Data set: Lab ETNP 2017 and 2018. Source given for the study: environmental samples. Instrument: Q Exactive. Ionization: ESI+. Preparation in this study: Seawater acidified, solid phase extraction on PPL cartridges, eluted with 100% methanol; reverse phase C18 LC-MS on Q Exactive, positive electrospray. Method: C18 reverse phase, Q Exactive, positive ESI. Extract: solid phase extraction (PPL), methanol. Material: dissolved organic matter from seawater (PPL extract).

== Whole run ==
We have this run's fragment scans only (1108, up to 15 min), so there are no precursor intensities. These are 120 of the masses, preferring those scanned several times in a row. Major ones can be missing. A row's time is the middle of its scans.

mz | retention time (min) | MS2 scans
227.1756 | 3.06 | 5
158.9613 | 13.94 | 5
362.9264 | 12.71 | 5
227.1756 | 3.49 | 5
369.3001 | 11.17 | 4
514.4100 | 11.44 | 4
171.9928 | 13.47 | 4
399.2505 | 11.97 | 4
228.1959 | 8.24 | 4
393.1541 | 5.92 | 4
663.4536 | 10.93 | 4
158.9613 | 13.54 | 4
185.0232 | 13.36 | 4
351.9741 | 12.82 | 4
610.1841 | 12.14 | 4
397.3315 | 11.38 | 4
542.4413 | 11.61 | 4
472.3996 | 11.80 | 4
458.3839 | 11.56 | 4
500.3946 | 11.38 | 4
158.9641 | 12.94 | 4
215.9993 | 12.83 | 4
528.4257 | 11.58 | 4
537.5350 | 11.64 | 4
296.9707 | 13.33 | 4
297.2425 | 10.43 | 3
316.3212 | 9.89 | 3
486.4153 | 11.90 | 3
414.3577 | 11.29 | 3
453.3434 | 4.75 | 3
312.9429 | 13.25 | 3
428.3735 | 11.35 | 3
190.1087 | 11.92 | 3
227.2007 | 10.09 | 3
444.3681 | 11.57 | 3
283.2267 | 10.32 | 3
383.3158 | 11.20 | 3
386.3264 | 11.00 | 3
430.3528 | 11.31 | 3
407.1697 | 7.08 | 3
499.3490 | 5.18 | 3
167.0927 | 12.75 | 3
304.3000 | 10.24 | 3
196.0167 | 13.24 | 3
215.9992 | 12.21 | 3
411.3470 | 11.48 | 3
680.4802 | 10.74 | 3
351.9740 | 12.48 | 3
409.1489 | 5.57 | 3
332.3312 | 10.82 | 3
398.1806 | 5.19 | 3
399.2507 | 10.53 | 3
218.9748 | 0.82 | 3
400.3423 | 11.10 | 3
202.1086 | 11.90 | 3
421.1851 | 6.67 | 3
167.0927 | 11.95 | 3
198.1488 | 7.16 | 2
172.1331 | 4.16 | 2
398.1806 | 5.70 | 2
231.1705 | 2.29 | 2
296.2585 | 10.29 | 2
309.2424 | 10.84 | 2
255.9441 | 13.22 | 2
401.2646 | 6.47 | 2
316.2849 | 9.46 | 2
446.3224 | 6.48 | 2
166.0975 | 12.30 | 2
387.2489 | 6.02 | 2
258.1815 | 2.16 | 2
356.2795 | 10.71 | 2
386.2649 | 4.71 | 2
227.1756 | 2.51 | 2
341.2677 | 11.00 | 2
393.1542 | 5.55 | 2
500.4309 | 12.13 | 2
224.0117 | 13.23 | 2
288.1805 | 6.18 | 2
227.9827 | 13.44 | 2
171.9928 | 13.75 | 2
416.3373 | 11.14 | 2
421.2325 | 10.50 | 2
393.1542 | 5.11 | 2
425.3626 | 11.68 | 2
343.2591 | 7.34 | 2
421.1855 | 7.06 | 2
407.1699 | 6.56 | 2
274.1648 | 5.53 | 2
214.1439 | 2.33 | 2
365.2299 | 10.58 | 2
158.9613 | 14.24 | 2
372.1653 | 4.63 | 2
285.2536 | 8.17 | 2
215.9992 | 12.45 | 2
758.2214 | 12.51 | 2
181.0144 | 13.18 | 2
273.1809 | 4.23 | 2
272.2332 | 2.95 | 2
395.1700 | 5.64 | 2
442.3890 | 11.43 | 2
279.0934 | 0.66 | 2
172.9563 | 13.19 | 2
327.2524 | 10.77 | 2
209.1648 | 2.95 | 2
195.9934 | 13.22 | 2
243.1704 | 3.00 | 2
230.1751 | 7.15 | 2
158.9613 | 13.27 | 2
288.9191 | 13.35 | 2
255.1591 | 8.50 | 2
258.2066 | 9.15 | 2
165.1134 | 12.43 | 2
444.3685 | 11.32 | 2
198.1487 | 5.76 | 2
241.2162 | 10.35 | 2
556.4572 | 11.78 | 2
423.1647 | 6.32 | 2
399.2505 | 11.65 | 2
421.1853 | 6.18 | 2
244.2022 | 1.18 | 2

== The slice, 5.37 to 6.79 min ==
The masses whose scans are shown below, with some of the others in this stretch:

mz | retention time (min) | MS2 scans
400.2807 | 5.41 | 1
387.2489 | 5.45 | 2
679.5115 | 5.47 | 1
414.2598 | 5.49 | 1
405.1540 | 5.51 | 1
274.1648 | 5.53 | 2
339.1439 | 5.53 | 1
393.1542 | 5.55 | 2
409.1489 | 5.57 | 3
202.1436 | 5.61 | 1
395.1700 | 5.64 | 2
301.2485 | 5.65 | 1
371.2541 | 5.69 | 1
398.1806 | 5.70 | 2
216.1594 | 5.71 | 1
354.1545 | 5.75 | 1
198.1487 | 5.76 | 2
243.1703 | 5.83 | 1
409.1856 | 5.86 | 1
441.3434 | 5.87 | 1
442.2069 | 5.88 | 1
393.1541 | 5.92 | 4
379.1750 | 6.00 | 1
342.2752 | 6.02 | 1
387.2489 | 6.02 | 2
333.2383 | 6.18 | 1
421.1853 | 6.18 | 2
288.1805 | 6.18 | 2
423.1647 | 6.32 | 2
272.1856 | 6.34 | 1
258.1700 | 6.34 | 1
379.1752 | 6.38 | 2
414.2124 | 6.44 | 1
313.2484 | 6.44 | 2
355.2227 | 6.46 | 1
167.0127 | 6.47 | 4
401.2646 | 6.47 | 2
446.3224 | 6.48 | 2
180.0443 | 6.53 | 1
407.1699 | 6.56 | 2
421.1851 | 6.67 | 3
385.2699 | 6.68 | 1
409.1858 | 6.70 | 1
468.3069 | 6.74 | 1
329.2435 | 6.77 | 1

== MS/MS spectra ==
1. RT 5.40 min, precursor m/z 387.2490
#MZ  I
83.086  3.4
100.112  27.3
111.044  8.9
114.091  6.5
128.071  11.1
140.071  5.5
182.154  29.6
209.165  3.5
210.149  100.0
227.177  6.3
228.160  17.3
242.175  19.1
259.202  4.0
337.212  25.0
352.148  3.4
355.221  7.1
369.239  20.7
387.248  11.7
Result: Likely formula C19H34N2O6 ([M+H]+, ion C19H35N2O6+). Estimated probability 0.99.
Peaks: 100.112 C6H14N+; 111.044 C6H7O2+; 114.091 C6H12NO+; 128.071 C6H10NO2+; 140.071 C7H10NO2+; 182.154 C11H20NO+; 210.149 C12H20NO2+; 228.160 C12H22NO3+; 242.175 C13H24NO3+; 259.202 C13H27N2O3+; 337.212 C18H29N2O4+; 369.239 C19H33N2O5+ (H2O lost); 387.248 C19H35N2O6+ precursor

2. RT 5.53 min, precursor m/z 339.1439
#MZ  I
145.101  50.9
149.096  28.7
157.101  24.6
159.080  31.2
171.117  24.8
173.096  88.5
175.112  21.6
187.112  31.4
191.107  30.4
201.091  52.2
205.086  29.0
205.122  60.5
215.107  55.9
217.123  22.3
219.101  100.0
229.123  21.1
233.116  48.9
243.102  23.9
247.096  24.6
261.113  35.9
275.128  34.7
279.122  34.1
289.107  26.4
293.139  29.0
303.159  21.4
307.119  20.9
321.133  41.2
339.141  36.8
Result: Likely formula C17H22O7 ([M+H]+, ion C17H23O7+). Estimated probability 0.93.
Peaks: 145.101 C11H13+; 149.096 C10H13O+; 157.101 C12H13+; 159.080 C11H11O+; 171.117 C13H15+; 173.096 C12H13O+; 175.112 C12H15O+; 187.112 C13H15O+; 191.107 C12H15O2+; 201.091 C13H13O2+; 205.086 C12H13O3+; 205.122 C13H17O2+; 215.107 C14H15O2+; 217.123 C14H17O2+; 219.101 C13H15O3+; 229.123 C15H17O2+; 243.102 C15H15O3+; 247.096 C14H15O4+ (C3H8O3 lost); 261.113 C15H17O4+ (C2H6O3 lost); 275.128 C16H19O4+ (CH2O2 + H2O lost); 279.122 C15H19O5+ (C2H4O2 lost); 289.107 C16H17O5+; 293.139 C16H21O5+ (CH2O2 lost); 321.133 C17H21O6+ (H2O lost); 339.141 C17H23O7+ precursor

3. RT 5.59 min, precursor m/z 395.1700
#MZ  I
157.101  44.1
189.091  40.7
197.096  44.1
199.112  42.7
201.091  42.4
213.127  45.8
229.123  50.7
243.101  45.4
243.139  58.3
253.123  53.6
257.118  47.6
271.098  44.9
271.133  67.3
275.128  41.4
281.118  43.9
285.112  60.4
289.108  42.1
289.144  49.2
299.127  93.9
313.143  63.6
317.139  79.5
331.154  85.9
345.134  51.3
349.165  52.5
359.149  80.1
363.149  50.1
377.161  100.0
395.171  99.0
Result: Likely formula C20H26O8 ([M+H]+, ion C20H27O8+). Estimated probability 0.95.
Peaks: 157.101 C12H13+; 189.091 C12H13O2+; 197.096 C14H13O+; 199.112 C14H15O+; 201.091 C13H13O2+; 213.127 C15H17O+; 229.123 C15H17O2+; 243.101 C15H15O3+; 243.139 C16H19O2+; 253.123 C17H17O2+; 257.118 C16H17O3+; 271.133 C17H19O3+; 275.128 C16H19O4+; 281.118 C18H17O3+; 285.112 C17H17O4+; 289.108 C16H17O5+; 289.144 C17H21O4+; 299.127 C18H19O4+; 313.143 C19H21O4+; 317.139 C18H21O5+ (C2H6O3 lost); 331.154 C19H23O5+ (CH2O2 + H2O lost); 345.134 C19H21O6+; 349.165 C19H25O6+ (CH2O2 lost); 359.149 C20H23O6+ (2 H2O lost); 377.161 C20H25O7+ (H2O lost); 395.171 C20H27O8+ precursor

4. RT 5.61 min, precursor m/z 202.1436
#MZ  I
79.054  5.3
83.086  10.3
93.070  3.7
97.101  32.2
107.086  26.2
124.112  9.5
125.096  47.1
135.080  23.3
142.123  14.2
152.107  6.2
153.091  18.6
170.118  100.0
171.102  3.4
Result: Ion formula C10H20NO3+; adduct and structure open. Estimated probability 1.00. Class: Fatty Acyls.
Peaks: 79.054 C6H7+; 83.086 C6H11+; 97.101 C7H13+; 107.086 C8H11+; 124.112 C8H14N+ (C2H6O3 lost); 125.096 C8H13O+ (C2H7NO2 lost); 135.080 C9H11O+; 142.123 C8H16NO+ (C2H4O2 lost); 152.107 C9H14NO+; 153.091 C9H13O2+; 170.118 C9H16NO2+ (CH4O lost)

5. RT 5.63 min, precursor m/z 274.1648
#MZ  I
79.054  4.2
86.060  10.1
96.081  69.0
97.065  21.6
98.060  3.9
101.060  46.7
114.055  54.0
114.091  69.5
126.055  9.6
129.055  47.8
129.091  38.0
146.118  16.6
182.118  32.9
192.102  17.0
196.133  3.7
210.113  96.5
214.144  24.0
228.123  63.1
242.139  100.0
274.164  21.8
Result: Ion formula C13H24NO5+; adduct and structure open. Estimated probability 1.00. Class: Fatty Acyls.
Peaks: 79.054 C6H7+; 86.060 C4H8NO+; 96.081 C6H10N+; 97.065 C6H9O+; 101.060 C5H9O2+; 114.055 C5H8NO2+; 114.091 C6H12NO+; 126.055 C6H8NO2+; 129.055 C6H9O3+; 129.091 C7H13O2+; 146.118 C7H16NO2+; 182.118 C10H16NO2+ (C3H8O3 lost); 192.102 C11H14NO2+; 210.113 C11H16NO3+; 214.144 C11H20NO3+ (C2H4O2 lost); 228.123 C11H18NO4+ (C2H6O lost); 242.139 C12H20NO4+ (CH4O lost); 274.164 C13H24NO5+ precursor

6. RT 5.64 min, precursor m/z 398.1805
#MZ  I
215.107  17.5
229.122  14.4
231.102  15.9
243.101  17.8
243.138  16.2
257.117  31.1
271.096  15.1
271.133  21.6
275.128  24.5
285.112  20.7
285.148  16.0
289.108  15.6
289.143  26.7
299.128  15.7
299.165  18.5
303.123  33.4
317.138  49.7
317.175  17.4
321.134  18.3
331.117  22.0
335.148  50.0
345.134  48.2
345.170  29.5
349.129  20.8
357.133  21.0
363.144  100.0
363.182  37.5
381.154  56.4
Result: Likely formula C19H24O8 ([M+NH4]+, ion C19H28NO8+). Estimated probability 0.96.
Peaks: 215.107 C14H15O2+; 229.122 C15H17O2+; 231.102 C14H15O3+; 243.138 C16H19O2+; 257.117 C16H17O3+; 271.096 C16H15O4+; 271.133 C17H19O3+; 275.128 C16H19O4+; 285.112 C17H17O4+; 285.148 C18H21O3+; 289.108 C16H17O5+; 289.143 C17H21O4+; 299.128 C18H19O4+; 303.123 C17H19O5+; 317.138 C18H21O5+; 321.134 C17H21O6+ (C2H7NO2 lost); 331.117 C18H19O6+; 335.148 C18H23O6+ (CH5NO2 lost); 345.134 C19H21O6+ (2 H2O + NH3 lost); 349.129 C18H21O7+; 363.144 C19H23O7+ (H2O + NH3 lost); 381.154 C19H25O8+ (NH3 lost)

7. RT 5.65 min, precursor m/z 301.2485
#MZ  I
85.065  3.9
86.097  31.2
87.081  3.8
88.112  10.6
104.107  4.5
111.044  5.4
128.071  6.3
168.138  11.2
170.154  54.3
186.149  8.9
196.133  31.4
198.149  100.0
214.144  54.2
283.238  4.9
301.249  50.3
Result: Likely formula C16H32N2O3 ([M+H]+, ion C16H33N2O3+). Estimated probability 0.99. Class: Fatty Acyls.
Structure candidates for C16H32N2O3 [M+H]+, most likely first: 0.18 CCCCCNC(=O)CCCCC(=O)NCCCCCO (in silico); 0.82 none of these
Peaks: 86.097 C5H12N+; 88.112 C5H14N+; 104.107 C5H14NO+; 111.044 C6H7O2+; 128.071 C6H10NO2+; 168.138 C10H18NO+; 170.154 C10H20NO+; 186.149 C10H20NO2+; 198.149 C11H20NO2+; 214.144 C11H20NO3+ (C5H13N lost); 283.238 C16H31N2O2+ (H2O lost); 301.249 C16H33N2O3+ precursor

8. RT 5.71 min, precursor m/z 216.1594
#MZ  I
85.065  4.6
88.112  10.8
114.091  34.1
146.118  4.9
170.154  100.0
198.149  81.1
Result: Likely formula C11H21NO3 ([M+H]+, ion C11H22NO3+). Estimated probability 0.99. Class: Fatty Acyls.
Structure candidates for C11H21NO3 [M+H]+, most likely first: 0.39 6-oxo-6-(pentylamino)hexanoic acid, CCCCCNC(=O)CCCCC(=O)O; 0.19 6-(3-methylbutylamino)-6-oxohexanoic acid, CC(C)CCNC(=O)CCCCC(=O)O; 0.09 6-(2-methylbutylamino)-6-oxohexanoic acid, CCC(C)CNC(=O)CCCCC(=O)O; 0.33 none of these
Peaks: 85.065 C5H9O+; 88.112 C5H14N+; 114.091 C6H12NO+; 146.118 C7H16NO2+ (C4H6O lost); 170.154 C10H20NO+ (CH2O2 lost); 198.149 C11H20NO2+ (H2O lost)

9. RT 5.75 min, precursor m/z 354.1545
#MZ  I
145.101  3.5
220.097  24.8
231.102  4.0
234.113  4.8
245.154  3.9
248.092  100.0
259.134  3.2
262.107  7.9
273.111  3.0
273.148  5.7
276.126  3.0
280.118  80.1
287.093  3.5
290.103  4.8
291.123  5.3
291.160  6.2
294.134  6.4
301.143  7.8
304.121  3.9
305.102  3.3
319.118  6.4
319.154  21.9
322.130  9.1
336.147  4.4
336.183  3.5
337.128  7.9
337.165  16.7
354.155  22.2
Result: Ion formula C17H24NO7+; adduct and structure open. Estimated probability 0.95.
Peaks: 220.097 C12H14NO3+; 231.102 C14H15O3+; 234.113 C13H16NO3+; 248.092 C13H14NO4+; 262.107 C14H16NO4+ (C3H8O3 lost); 280.118 C14H18NO5+ (C3H6O2 lost); 290.103 C15H16NO5+; 291.123 C16H19O5+ (CH5NO2 lost); 294.134 C15H20NO5+ (C2H4O2 lost); 319.118 C17H19O6+ (H2O + NH3 lost); 337.128 C17H21O7+ (NH3 lost); 354.155 C17H24NO7+ precursor

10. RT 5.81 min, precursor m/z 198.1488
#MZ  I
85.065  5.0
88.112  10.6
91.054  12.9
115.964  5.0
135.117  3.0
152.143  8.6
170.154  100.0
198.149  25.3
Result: Comes out with scan 8, and together they fit one molecule, C11H21NO3, as [M+H]+ there and [M+H-H2O]+ here. So this ion is probably C11H20NO2+.
Peaks: 85.065 C5H9O+; 88.112 C5H14N+; 91.054 C7H7+; 152.143 C10H18N+ (CH2O2 lost); 170.154 C10H20NO+ (CO lost); 198.149 C11H20NO2+ precursor

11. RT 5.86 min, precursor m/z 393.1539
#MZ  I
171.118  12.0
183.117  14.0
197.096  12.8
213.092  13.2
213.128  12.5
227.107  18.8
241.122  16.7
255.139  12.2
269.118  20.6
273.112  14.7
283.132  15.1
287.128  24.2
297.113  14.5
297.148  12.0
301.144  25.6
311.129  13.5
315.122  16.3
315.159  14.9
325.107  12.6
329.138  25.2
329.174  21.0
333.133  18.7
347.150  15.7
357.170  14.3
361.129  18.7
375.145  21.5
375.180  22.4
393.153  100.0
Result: Best ion formula, uncertain: C20H25O8+. Estimated probability 0.65.
Peaks: 171.118 C13H15+; 183.117 C14H15+; 197.096 C14H13O+; 213.092 C14H13O2+; 213.128 C15H17O+; 227.107 C15H15O2+; 241.122 C16H17O2+; 269.118 C17H17O3+; 273.112 C16H17O4+; 283.132 C18H19O3+; 287.128 C17H19O4+; 297.113 C18H17O4+; 297.148 C19H21O3+ (CH4O5 lost); 301.144 C18H21O4+ (C2H4O4 lost); 311.129 C19H19O4+; 315.122 C18H19O5+ (C2H6O3 lost); 315.159 C19H23O4+ (CH2O4 lost); 325.107 C19H17O5+; 329.138 C19H21O5+ (CH2O2 + H2O lost); 333.133 C18H21O6+ (C2H4O2 lost); 347.150 C19H23O6+ (CH2O2 lost); 361.129 C19H21O7+ (CH4O lost); 375.145 C20H23O7+ (H2O lost); 393.153 C20H25O8+ precursor

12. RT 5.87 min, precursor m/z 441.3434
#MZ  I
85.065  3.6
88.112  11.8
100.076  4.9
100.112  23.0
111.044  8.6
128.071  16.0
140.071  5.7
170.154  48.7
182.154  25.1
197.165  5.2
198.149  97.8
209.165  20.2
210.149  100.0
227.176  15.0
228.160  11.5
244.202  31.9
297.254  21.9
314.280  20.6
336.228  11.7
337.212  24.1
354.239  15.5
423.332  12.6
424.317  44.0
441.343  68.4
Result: Likely formula C23H44N4O4 ([M+H]+, ion C23H45N4O4+). Estimated probability 0.98.
Peaks: 88.112 C5H14N+; 100.076 C5H10NO+; 100.112 C6H14N+; 111.044 C6H7O2+; 128.071 C6H10NO2+; 140.071 C7H10NO2+; 170.154 C10H20NO+; 182.154 C11H20NO+; 197.165 C11H21N2O+; 198.149 C11H20NO2+; 209.165 C12H21N2O+; 210.149 C12H20NO2+; 227.176 C12H23N2O2+; 228.160 C12H22NO3+; 244.202 C12H26N3O2+; 297.254 C17H33N2O2+; 314.280 C17H36N3O2+; 354.239 C18H32N3O4+ (C5H13N lost); 423.332 C23H43N4O3+ (H2O lost); 424.317 C23H42N3O4+ (NH3 lost); 441.343 C23H45N4O4+ precursor

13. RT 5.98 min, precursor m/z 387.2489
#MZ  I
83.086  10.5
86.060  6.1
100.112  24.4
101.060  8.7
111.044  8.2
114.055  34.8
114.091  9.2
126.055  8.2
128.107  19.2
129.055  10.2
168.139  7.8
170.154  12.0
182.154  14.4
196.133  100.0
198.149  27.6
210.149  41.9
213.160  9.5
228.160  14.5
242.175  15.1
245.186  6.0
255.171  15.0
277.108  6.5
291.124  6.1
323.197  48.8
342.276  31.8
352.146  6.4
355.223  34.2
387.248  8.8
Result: Likely formula C19H34N2O6 ([M+H]+, ion C19H35N2O6+). Estimated probability 0.96.
Peaks: 83.086 C6H11+; 86.060 C4H8NO+; 100.112 C6H14N+; 101.060 C5H9O2+; 111.044 C6H7O2+; 114.055 C5H8NO2+; 114.091 C6H12NO+; 126.055 C6H8NO2+; 128.107 C7H14NO+; 129.055 C6H9O3+; 168.139 C10H18NO+; 170.154 C10H20NO+; 182.154 C11H20NO+; 196.133 C11H18NO2+; 198.149 C11H20NO2+; 210.149 C12H20NO2+; 213.160 C11H21N2O2+; 228.160 C12H22NO3+; 242.175 C13H24NO3+; 245.186 C12H25N2O3+; 255.171 C13H23N2O3+; 323.197 C17H27N2O4+; 355.223 C18H31N2O5+ (CH4O lost); 387.248 C19H35N2O6+ precursor

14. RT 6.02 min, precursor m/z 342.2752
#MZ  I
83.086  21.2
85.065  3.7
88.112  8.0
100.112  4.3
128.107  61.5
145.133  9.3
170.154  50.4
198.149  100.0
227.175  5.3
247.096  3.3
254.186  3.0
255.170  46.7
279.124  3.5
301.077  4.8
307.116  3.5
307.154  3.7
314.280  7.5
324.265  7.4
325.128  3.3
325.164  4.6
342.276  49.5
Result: Ion formula C18H36N3O3+; adduct and structure open. Estimated probability 0.99.
Peaks: 83.086 C6H11+; 88.112 C5H14N+; 100.112 C6H14N+; 128.107 C7H14NO+; 145.133 C7H17N2O+; 170.154 C10H20NO+; 198.149 C11H20NO2+; 227.175 C12H23N2O2+; 255.170 C13H23N2O3+ (C5H13N lost); 314.280 C17H36N3O2+ (CO lost); 324.265 C18H34N3O2+ (H2O lost); 342.276 C18H36N3O3+ precursor

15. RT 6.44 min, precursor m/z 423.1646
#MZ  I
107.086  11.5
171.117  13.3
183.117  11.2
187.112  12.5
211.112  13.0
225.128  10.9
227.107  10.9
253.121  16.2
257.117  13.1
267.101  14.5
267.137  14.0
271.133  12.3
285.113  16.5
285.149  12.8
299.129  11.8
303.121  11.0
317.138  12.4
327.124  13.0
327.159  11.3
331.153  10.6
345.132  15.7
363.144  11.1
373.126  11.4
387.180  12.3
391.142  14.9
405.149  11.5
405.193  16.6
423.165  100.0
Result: Likely formula C21H26O9 ([M+H]+, ion C21H27O9+). Estimated probability 0.77.
Peaks: 107.086 C8H11+; 171.117 C13H15+; 183.117 C14H15+; 187.112 C13H15O+; 211.112 C15H15O+; 225.128 C16H17O+; 227.107 C15H15O2+; 257.117 C16H17O3+; 267.137 C18H19O2+; 271.133 C17H19O3+; 285.149 C18H21O3+; 299.129 C18H19O4+; 317.138 C18H21O5+; 327.124 C19H19O5+; 327.159 C20H23O4+ (CH4O5 lost); 331.153 C19H23O5+ (C2H4O4 lost); 363.144 C19H23O7+ (C2H4O2 lost); 423.165 C21H27O9+ precursor

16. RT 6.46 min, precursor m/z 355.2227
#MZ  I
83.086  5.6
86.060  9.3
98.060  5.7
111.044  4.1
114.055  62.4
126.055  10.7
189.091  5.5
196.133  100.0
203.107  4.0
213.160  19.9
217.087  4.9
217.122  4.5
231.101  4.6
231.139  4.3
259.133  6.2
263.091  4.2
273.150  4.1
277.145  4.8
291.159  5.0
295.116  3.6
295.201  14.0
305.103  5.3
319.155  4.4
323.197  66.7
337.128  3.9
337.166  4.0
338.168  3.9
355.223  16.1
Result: Likely formula C18H30N2O5 ([M+H]+, ion C18H31N2O5+). This scan alone may not settle the call. Estimated probability 0.77.
Peaks: 83.086 C6H11+; 86.060 C4H8NO+; 98.060 C5H8NO+; 111.044 C6H7O2+; 114.055 C5H8NO2+; 126.055 C6H8NO2+; 189.091 C12H13O2+; 196.133 C11H18NO2+; 213.160 C11H21N2O2+; 231.139 C15H19O2+; 259.133 C16H19O3+; 273.150 C17H21O3+; 277.145 C16H21O4+; 291.159 C17H23O4+; 295.201 C16H27N2O3+ (C2H4O2 lost); 323.197 C17H27N2O4+ (CH4O lost); 355.223 C18H31N2O5+ precursor

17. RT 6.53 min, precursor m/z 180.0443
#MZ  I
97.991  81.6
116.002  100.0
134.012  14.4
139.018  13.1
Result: Probably not a sample metabolite as such: calcium adduct ion, CaC6H10N3O+. Estimated probability 0.90.

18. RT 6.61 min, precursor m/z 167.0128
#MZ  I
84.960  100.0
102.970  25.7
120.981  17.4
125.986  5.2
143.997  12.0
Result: Likely inorganic or metal-containing ion. Estimated probability 0.80.

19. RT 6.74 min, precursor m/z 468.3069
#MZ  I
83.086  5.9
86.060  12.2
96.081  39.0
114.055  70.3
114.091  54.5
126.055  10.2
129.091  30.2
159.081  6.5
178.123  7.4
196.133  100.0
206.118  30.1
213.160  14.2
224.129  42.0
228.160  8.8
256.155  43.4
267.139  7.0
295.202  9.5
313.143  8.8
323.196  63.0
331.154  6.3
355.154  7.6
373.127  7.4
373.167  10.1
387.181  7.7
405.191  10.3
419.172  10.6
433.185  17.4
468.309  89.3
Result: Best ion formula, uncertain: C24H42N3O6+. This scan alone may not settle the call. Estimated probability 0.77.
Structure candidates for C24H41N3O6 [M+H]+, most likely first: 0.10 COC(=O)CCCCCNC(=O)CCCCCNC(=O)CCCCCN1C(=O)CC(C)C1=O (in silico); 0.90 none of these
Peaks: 83.086 C6H11+; 86.060 C4H8NO+; 96.081 C6H10N+; 114.055 C5H8NO2+; 114.091 C6H12NO+; 126.055 C6H8NO2+; 129.091 C7H13O2+; 159.081 C11H11O+; 178.123 C11H16NO+; 196.133 C11H18NO2+; 206.118 C12H16NO2+; 213.160 C11H21N2O2+; 224.129 C12H18NO3+; 228.160 C12H22NO3+; 256.155 C13H22NO4+; 295.202 C16H27N2O3+; 323.196 C17H27N2O4+; 468.309 C24H42N3O6+ precursor

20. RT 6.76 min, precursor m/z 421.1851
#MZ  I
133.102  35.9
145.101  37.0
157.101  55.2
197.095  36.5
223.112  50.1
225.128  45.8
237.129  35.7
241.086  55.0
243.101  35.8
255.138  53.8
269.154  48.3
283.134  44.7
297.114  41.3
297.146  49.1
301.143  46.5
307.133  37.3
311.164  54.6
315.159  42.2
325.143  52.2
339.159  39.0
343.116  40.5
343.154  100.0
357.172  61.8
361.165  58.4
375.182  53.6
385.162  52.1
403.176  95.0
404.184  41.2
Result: Likely formula C22H28O8 ([M+H]+, ion C22H29O8+). Estimated probability 0.84.
Structure candidates for C22H28O8 [M+H]+, most likely first: 0.05 Carpalasionin, C=C1C(=O)C23CC1CC(O)C2C12COC(O)C1C(C)(COC(C)=O)CCC2OC3=O; 0.05 CC(=O)OC1C(=O)OC2CC3C(C)=CC(=O)C(O)C3(C)C3C4OCC23C1C(C)C4O (in silico); 0.90 none of these
Peaks: 133.102 C10H13+; 145.101 C11H13+; 157.101 C12H13+; 223.112 C16H15O+; 225.128 C16H17O+; 241.086 C15H13O3+; 243.101 C15H15O3+; 255.138 C17H19O2+; 269.154 C18H21O2+; 283.134 C18H19O3+; 301.143 C18H21O4+; 307.133 C20H19O3+; 311.164 C20H23O3+; 315.159 C19H23O4+; 325.143 C20H21O4+; 339.159 C21H23O4+; 343.154 C20H23O5+ (C2H6O3 lost); 361.165 C20H25O6+ (C2H4O2 lost); 403.176 C22H27O7+ (H2O lost); 404.184 C22H28O7+•

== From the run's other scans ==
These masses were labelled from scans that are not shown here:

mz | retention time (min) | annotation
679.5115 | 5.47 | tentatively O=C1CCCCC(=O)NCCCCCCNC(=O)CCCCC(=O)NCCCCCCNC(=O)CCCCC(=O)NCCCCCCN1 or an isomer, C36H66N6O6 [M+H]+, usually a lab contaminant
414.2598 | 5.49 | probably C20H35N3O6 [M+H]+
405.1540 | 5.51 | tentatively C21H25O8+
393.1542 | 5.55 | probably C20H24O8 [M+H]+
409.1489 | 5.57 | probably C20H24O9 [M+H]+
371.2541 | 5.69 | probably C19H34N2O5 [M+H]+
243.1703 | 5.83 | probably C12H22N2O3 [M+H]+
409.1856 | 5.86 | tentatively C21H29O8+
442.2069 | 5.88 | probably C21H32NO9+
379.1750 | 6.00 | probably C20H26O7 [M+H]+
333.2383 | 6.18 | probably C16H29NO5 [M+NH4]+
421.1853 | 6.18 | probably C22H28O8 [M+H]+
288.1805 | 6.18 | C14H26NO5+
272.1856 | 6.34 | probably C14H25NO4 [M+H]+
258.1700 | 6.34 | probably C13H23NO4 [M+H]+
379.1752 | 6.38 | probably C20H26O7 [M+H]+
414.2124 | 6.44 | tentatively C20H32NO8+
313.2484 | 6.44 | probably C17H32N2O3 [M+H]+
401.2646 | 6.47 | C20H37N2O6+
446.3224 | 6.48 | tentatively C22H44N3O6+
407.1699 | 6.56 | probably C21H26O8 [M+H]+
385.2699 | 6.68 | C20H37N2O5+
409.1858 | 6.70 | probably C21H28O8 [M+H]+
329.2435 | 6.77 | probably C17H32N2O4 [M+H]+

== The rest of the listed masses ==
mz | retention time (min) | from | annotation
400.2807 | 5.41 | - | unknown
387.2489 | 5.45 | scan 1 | probably C19H34N2O6 [M+H]+
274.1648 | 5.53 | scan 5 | C13H24NO5+
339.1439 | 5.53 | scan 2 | probably C17H22O7 [M+H]+
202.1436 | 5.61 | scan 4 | C10H20NO3+
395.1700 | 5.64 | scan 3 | probably C20H26O8 [M+H]+
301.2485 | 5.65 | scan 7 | probably C16H32N2O3 [M+H]+
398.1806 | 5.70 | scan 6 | probably C19H24O8 [M+NH4]+
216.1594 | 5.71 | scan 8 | probably C11H21NO3 [M+H]+
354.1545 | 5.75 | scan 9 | C17H24NO7+
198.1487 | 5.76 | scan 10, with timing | probably [M+H-H2O]+ of the molecule that gives 216.1594 (C11H21NO3)
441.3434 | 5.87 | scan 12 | probably C23H44N4O4 [M+H]+
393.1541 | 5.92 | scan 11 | tentatively C20H25O8+
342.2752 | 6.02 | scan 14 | C18H36N3O3+
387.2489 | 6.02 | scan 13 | probably C19H34N2O6 [M+H]+
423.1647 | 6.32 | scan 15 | probably C21H26O9 [M+H]+
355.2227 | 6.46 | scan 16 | probably C18H30N2O5 [M+H]+
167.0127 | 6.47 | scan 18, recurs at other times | probably an inorganic or metal-containing ion (perhaps background, or a peak's tail)
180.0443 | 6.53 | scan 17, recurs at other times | probably a calcium adduct ion (perhaps background, or a peak's tail)
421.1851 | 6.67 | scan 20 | probably C22H28O8 [M+H]+
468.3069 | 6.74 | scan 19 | tentatively C24H42N3O6+

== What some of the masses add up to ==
- At 5.71 min, 2 masses probably come from one molecule, C11H21NO3: 216.1594 [M+H]+ and 198.1487 [M+H-H2O]+.